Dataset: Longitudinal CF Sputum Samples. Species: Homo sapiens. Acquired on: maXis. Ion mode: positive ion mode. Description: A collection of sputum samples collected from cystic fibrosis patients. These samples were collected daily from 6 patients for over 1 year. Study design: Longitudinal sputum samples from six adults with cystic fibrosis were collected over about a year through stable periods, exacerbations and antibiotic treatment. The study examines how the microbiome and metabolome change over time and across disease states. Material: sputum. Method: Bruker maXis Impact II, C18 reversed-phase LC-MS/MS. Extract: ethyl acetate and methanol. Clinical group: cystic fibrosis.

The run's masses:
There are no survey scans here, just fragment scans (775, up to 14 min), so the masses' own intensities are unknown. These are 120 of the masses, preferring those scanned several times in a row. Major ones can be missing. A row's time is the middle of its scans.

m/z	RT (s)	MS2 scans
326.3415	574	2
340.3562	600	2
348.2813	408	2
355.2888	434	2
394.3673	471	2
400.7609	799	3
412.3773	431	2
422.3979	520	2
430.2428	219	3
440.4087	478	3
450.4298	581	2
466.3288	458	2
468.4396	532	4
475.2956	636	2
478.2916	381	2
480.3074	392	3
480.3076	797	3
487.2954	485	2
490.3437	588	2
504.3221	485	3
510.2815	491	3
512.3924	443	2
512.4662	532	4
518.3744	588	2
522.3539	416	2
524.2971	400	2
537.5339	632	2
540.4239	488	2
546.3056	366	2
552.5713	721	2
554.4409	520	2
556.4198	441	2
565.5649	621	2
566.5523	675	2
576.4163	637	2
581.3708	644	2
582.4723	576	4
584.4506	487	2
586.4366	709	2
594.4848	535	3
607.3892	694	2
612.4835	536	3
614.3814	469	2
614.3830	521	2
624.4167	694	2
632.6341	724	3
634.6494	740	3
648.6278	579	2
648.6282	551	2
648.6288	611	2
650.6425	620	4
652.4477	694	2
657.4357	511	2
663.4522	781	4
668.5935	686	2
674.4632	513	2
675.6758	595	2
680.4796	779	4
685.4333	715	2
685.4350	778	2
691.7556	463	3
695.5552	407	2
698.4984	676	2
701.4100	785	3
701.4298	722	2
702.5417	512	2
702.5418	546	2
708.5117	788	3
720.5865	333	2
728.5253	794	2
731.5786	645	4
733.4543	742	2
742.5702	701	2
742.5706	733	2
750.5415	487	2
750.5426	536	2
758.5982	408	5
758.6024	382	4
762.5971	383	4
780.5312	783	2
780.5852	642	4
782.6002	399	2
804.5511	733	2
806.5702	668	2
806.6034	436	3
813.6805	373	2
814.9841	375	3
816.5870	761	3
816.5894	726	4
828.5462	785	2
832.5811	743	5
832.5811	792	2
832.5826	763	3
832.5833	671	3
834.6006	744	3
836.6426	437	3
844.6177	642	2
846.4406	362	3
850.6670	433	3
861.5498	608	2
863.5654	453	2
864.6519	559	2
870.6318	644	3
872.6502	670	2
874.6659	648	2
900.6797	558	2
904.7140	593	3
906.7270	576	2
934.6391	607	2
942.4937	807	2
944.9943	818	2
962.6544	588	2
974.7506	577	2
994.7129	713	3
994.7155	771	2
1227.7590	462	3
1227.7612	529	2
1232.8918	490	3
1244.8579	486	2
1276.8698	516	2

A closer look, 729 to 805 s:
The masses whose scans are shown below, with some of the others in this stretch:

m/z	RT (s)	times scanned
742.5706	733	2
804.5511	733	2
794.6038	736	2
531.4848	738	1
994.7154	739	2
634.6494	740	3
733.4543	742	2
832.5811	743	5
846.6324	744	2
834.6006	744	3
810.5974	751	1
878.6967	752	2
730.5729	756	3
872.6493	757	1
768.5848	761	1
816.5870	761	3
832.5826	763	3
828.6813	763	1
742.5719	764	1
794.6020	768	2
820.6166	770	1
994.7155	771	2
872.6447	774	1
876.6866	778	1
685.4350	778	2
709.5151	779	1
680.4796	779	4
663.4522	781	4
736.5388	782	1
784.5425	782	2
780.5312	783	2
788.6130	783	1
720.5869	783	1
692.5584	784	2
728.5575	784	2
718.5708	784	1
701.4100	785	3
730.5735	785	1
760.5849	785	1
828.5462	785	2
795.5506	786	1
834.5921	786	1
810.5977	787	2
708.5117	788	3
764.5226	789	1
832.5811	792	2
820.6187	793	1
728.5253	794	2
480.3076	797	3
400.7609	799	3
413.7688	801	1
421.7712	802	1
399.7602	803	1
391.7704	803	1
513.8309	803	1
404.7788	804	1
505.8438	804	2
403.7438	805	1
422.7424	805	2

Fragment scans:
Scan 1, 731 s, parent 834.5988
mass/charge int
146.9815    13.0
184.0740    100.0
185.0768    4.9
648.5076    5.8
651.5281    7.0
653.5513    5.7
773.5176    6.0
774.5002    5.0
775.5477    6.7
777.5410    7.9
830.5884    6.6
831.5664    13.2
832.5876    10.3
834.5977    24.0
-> Peaks explained: 777.5410 C45H78O8P+, 648.5076 C39H71NO4P+. Ion C48H85NO8P+, likely [M+H]+ of C48H84NO8P; structure open. Class: Glycerophospholipids.

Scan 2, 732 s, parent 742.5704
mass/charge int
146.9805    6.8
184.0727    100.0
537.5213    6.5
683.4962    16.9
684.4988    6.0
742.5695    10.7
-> Precursor loses C3H9N to 683.4962. Assigned ions: 683.4962 C39H72O7P+, 537.5213 C35H69O3+. Probably PC O-34:3, C42H80NO7P, as [M+H]+.

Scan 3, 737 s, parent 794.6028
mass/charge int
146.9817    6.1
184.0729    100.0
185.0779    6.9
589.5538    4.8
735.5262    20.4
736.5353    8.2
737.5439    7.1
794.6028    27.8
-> Precursor loses C3H9N to 735.5262. A weak lead: PC O-38:5, C46H84NO7P, [M+H]+. A better scan would help confirm this.

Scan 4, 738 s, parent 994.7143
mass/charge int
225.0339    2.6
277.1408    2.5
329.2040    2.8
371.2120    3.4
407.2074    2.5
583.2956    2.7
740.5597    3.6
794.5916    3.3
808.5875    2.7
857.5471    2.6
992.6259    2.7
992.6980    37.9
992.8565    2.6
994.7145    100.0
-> The ion is C54H101NNaO13+. Another ion of the same compound would help confirm this.

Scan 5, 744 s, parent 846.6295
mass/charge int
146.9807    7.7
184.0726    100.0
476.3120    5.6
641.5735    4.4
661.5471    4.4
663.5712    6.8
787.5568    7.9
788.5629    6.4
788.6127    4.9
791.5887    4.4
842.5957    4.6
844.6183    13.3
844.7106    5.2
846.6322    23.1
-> Tentative composition C48H90NNaO7P+. A better scan would help confirm this.

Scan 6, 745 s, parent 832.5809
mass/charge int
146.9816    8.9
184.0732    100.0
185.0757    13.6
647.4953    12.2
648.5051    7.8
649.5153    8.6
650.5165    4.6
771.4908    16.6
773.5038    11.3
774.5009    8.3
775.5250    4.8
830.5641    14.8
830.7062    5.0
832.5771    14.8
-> Precursor loses C3H9N to 773.5038. Probably PC 40:7, C48H82NO8P, as [M+H]+. A better scan would help confirm this.

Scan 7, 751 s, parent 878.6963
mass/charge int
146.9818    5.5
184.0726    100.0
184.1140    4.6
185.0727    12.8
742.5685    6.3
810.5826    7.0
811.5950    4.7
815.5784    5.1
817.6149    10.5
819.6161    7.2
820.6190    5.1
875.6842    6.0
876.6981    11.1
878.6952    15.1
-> Fragments: 820.6190 C48H87NO7P+, 742.5685 C42H81NO7P+. Probably PC O-44:5, C52H96NO7P, as [M+H]+.

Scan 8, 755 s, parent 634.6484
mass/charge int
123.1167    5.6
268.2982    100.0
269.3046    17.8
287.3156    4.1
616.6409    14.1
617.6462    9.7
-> Precursor loses H2O to 616.6409. Tentative composition C42H84NO2+.
Ranked candidates for C42H83NO2 [M+H]+:
N-[(2S,3R)-3-hydroxyoctadecan-2-yl]tetracos-15-enamide, CCCCCCCCC=CCCCCCCCCCCCCCC(=O)NC(C)C(O)CCCCCCCCCCCCCCC 0.18
CCCCCCCCC=CCCCCCCCCCCCCCC(=O)NCCCCCCCCCCCCCCCCCCO (in silico) 0.10
none of these 0.72

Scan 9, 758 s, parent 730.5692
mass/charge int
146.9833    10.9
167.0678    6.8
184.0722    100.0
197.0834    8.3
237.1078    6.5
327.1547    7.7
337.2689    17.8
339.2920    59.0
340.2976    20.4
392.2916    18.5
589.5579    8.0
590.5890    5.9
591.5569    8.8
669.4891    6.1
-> Assigned product ions: 589.5579 C39H73O3+, 327.1547 C13H28O7P+, 146.9833 C4H4O4P+. Tentative composition C41H81NO7P+.

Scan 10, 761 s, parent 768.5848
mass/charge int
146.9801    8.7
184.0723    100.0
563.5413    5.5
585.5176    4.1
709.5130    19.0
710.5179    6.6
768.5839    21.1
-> Precursor loses C3H9N to 709.5130. Tentative composition C44H83NO7P+. A better scan would help confirm this.

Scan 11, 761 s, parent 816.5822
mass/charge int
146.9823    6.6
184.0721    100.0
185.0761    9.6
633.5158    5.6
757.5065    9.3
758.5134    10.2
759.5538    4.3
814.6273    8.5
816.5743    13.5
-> A weak lead: PC O-40:8, C48H82NO7P, [M+H]+. A better scan would help confirm this.

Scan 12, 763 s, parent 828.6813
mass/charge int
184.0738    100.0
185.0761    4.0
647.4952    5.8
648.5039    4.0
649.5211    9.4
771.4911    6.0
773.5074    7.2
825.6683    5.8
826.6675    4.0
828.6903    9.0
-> Assigned ions: 649.5211 C36H74O7P+, 647.4952 C36H72O7P+. Ion C48H95NO7P+, likely [M+H]+ of C48H94NO7P; structure open.

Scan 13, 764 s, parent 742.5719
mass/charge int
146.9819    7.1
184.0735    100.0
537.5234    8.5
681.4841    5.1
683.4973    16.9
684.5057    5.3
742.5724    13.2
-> Precursor loses C3H9N to 683.4973. Assigned product ions: 683.4973 C39H72O7P+, 537.5234 C35H69O3+. Probably PC O-34:3, C42H80NO7P, as [M+H]+.

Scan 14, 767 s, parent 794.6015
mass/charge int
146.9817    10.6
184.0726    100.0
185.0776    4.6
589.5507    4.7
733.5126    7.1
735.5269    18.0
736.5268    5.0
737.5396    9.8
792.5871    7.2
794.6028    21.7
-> Precursor loses C3H9N to 735.5269. A weak lead: PC O-38:5, C46H84NO7P, [M+H]+. A better scan would help confirm this.

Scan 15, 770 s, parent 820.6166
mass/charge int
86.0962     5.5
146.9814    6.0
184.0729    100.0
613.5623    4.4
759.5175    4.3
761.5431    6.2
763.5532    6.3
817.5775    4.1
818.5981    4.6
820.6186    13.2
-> Probably PC O-40:6, C48H86NO7P, as [M+H]+. A better scan would help confirm this.

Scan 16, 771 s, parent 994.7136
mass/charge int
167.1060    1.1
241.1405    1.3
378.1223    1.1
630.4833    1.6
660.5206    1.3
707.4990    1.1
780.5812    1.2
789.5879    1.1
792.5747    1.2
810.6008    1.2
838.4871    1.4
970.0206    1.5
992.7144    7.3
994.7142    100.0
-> The ion is C54H101NNaO13+. Class: Sphingolipids. Another ion of the same compound would help confirm this.

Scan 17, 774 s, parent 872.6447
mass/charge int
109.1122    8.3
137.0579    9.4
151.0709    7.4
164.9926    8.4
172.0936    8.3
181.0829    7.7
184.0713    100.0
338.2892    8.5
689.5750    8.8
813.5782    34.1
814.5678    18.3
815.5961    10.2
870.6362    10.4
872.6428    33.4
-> Tentative composition C52H91NO7P+. A better scan would help confirm this.

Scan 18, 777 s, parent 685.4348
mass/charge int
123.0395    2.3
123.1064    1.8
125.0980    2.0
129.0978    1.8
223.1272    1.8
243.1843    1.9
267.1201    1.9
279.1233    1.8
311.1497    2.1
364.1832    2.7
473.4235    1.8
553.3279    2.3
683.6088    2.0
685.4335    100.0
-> Tentative composition C42H63NaO4P+. A better scan would help confirm this.

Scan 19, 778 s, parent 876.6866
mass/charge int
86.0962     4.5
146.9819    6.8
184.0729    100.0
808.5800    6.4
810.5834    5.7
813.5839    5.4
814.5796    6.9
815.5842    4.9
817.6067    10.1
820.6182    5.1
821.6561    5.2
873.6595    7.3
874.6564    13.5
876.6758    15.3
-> Assigned product ions: 820.6182 C48H87NO7P+, 817.6067 C49H86O7P+. Tentative composition C52H95NO7P+.

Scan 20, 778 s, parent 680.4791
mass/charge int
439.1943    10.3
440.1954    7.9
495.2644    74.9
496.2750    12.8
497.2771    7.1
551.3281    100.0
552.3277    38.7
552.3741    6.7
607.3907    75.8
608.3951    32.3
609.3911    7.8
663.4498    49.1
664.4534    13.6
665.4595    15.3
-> Precursor loses NH3 to 663.4498. Assigned product ions: 607.3907 C38H56O4P+, 551.3281 C34H48O4P+. [M+NH4]+ of C42H63O4P; probably Tris(2,4-di-tert-butylphenyl)phosphate, CC(C)(C)c1ccc(OP(=O)(Oc2ccc(C(C)(C)C)cc2C(C)(C)C)Oc2ccc(C(C)(C)C)cc2C(C)(C)C)c(C(C)(C)C)c1 or a near isomer. Class: Organic phosphoric acids and derivatives.
Ranked candidates for C42H63O4P [M+NH4]+:
Tris(2,4-di-tert-butylphenyl)phosphate, CC(C)(C)c1ccc(OP(=O)(Oc2ccc(C(C)(C)C)cc2C(C)(C)C)Oc2ccc(C(C)(C)C)cc2C(C)(C)C)c(C(C)(C)C)c1 0.43
none of these 0.57

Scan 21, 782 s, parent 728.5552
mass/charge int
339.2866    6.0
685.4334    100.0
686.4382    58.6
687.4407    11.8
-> Tentative composition C41H79NO7P+. Much of the strong signal is not assigned to this ion.

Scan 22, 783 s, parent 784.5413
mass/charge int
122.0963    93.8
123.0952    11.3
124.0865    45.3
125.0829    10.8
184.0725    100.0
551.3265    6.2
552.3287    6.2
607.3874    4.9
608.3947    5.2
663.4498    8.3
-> Peaks explained: 608.3947 C30H59NO9P+, 552.3287 C26H51NO9P+, 122.0963 C8H12N+. A weak lead: PS O-37:4, C43H78NO9P, [M+H]+.

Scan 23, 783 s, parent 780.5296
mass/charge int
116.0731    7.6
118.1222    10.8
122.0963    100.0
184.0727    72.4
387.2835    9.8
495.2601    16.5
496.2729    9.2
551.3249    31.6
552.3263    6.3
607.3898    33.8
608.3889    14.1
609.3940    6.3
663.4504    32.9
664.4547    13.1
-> Fragments with one fitting formula: 122.0963 C8H12N+, 118.1222 C6H16NO+.

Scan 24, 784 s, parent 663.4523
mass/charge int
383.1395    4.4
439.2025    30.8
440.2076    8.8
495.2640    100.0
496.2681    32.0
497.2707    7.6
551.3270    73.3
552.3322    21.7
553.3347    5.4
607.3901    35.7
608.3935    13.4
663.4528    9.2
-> Appears at about the same time as scan 20, and together they fit one molecule, C42H63O4P, as [M+NH4]+ there and [M+H]+ here. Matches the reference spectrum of Tris(2,4-di-tert-butylphenyl)phosphate. Formula C42H63O4P, ion [M+H]+, structure CC(C)(C)c1ccc(OP(=O)(Oc2ccc(C(C)(C)C)cc2C(C)(C)C)Oc2ccc(C(C)(C)C)cc2C(C)(C)C)c(C(C)(C)C)c1. Isomers are not excluded.

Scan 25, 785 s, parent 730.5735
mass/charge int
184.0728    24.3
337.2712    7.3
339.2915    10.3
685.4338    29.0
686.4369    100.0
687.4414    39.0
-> The ion is C41H81NO7P+. A better scan would help confirm this. Much of the strong signal is not assigned to this ion.

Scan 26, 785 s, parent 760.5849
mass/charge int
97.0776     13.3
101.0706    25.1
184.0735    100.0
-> A weak lead: PC 34:1, C42H82NO8P, [M+H]+. A better scan would help confirm this.

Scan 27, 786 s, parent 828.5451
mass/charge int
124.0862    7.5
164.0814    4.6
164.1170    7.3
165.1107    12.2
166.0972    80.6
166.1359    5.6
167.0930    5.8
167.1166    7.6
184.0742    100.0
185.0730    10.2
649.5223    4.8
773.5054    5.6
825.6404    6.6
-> Tentative composition C48H79NO8P+. A better scan would help confirm this.

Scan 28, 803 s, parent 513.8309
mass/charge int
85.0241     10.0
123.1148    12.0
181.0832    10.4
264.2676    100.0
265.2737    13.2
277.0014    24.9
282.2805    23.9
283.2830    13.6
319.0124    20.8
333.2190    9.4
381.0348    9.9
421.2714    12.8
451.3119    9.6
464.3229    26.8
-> No annotation.

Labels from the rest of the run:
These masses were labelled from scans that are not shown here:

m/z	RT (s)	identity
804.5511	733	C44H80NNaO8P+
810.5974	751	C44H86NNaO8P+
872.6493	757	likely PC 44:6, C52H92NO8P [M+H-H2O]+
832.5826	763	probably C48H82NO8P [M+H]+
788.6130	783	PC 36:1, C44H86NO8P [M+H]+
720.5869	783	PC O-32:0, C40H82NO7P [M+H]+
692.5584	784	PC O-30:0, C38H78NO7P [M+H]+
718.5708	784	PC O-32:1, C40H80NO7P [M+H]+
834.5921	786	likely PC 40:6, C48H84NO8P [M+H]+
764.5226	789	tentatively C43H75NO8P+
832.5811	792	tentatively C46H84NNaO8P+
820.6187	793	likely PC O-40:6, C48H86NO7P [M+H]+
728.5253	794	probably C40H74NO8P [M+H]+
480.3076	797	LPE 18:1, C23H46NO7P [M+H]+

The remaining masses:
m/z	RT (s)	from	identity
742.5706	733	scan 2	likely PC O-34:3, C42H80NO7P [M+H]+
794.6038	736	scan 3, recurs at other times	tentatively PC O-38:5, C46H84NO7P [M+H]+ (perhaps background, or a peak's tail)
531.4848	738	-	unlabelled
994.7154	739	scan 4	probably C54H101NNaO13+
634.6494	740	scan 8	tentatively C42H84NO2+
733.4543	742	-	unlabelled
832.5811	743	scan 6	likely PC 40:7, C48H82NO8P [M+H]+
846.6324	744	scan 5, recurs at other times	tentatively C48H90NNaO7P+ (perhaps background, or a peak's tail)
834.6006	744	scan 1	probably C48H84NO8P [M+H]+
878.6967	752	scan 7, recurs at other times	likely PC O-44:5, C52H96NO7P [M+H]+ (perhaps background, or a peak's tail)
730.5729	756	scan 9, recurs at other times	tentatively C41H81NO7P+ (perhaps background, or a peak's tail)
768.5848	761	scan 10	tentatively C44H83NO7P+
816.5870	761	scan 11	tentatively PC O-40:8, C48H82NO7P [M+H]+
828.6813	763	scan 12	probably C48H94NO7P [M+H]+
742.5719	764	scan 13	likely PC O-34:3, C42H80NO7P [M+H]+
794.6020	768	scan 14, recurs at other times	tentatively PC O-38:5, C46H84NO7P [M+H]+ (perhaps background, or a peak's tail)
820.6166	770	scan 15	likely PC O-40:6, C48H86NO7P [M+H]+
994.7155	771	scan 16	probably C54H101NNaO13+
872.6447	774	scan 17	tentatively C52H91NO7P+
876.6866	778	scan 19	tentatively C52H95NO7P+
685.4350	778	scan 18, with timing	probably [M+Na]+ of the molecule that gives 663.4522 (putatively Tris(2,4-di-tert-butylphenyl)phosphate), usually a lab contaminant
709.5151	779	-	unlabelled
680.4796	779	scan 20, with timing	probably [M+NH4]+ of the molecule that gives 663.4522 (putatively Tris(2,4-di-tert-butylphenyl)phosphate), usually a lab contaminant
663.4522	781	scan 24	putatively Tris(2,4-di-tert-butylphenyl)phosphate, C42H63O4P [M+H]+, usually a lab contaminant
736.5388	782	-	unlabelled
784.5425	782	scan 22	tentatively PS O-37:4, C43H78NO9P [M+H]+
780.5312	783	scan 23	unlabelled
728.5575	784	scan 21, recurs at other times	tentatively C41H79NO7P+ (the spectrum may be mixed) (perhaps background, or a peak's tail)
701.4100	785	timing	probably [M+K]+ of the molecule that gives 663.4522 (putatively Tris(2,4-di-tert-butylphenyl)phosphate), usually a lab contaminant
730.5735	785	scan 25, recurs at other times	probably C41H81NO7P+ (the spectrum may be mixed) (perhaps background, or a peak's tail)
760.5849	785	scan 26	tentatively PC 34:1, C42H82NO8P [M+H]+
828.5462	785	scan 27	tentatively C48H79NO8P+
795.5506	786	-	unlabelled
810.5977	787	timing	probably [M+Na]+ of the molecule that gives 788.6130 (PC 36:1)
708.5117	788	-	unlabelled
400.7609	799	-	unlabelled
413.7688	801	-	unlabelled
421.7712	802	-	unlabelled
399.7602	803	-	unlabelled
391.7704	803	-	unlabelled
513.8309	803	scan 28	unlabelled
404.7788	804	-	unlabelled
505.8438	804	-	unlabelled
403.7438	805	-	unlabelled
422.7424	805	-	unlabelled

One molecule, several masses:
- At 781 s, 4 masses probably come from one molecule, putatively Tris(2,4-di-tert-butylphenyl)phosphate (C42H63O4P), usually a lab contaminant: 663.4522 [M+H]+, 685.4350 [M+Na]+, 680.4796 [M+NH4]+ and 701.4100 [M+K]+.
- At 783 s, 2 masses probably come from one molecule, PC 36:1 (C44H86NO8P): 788.6130 [M+H]+ and 810.5977 [M+Na]+.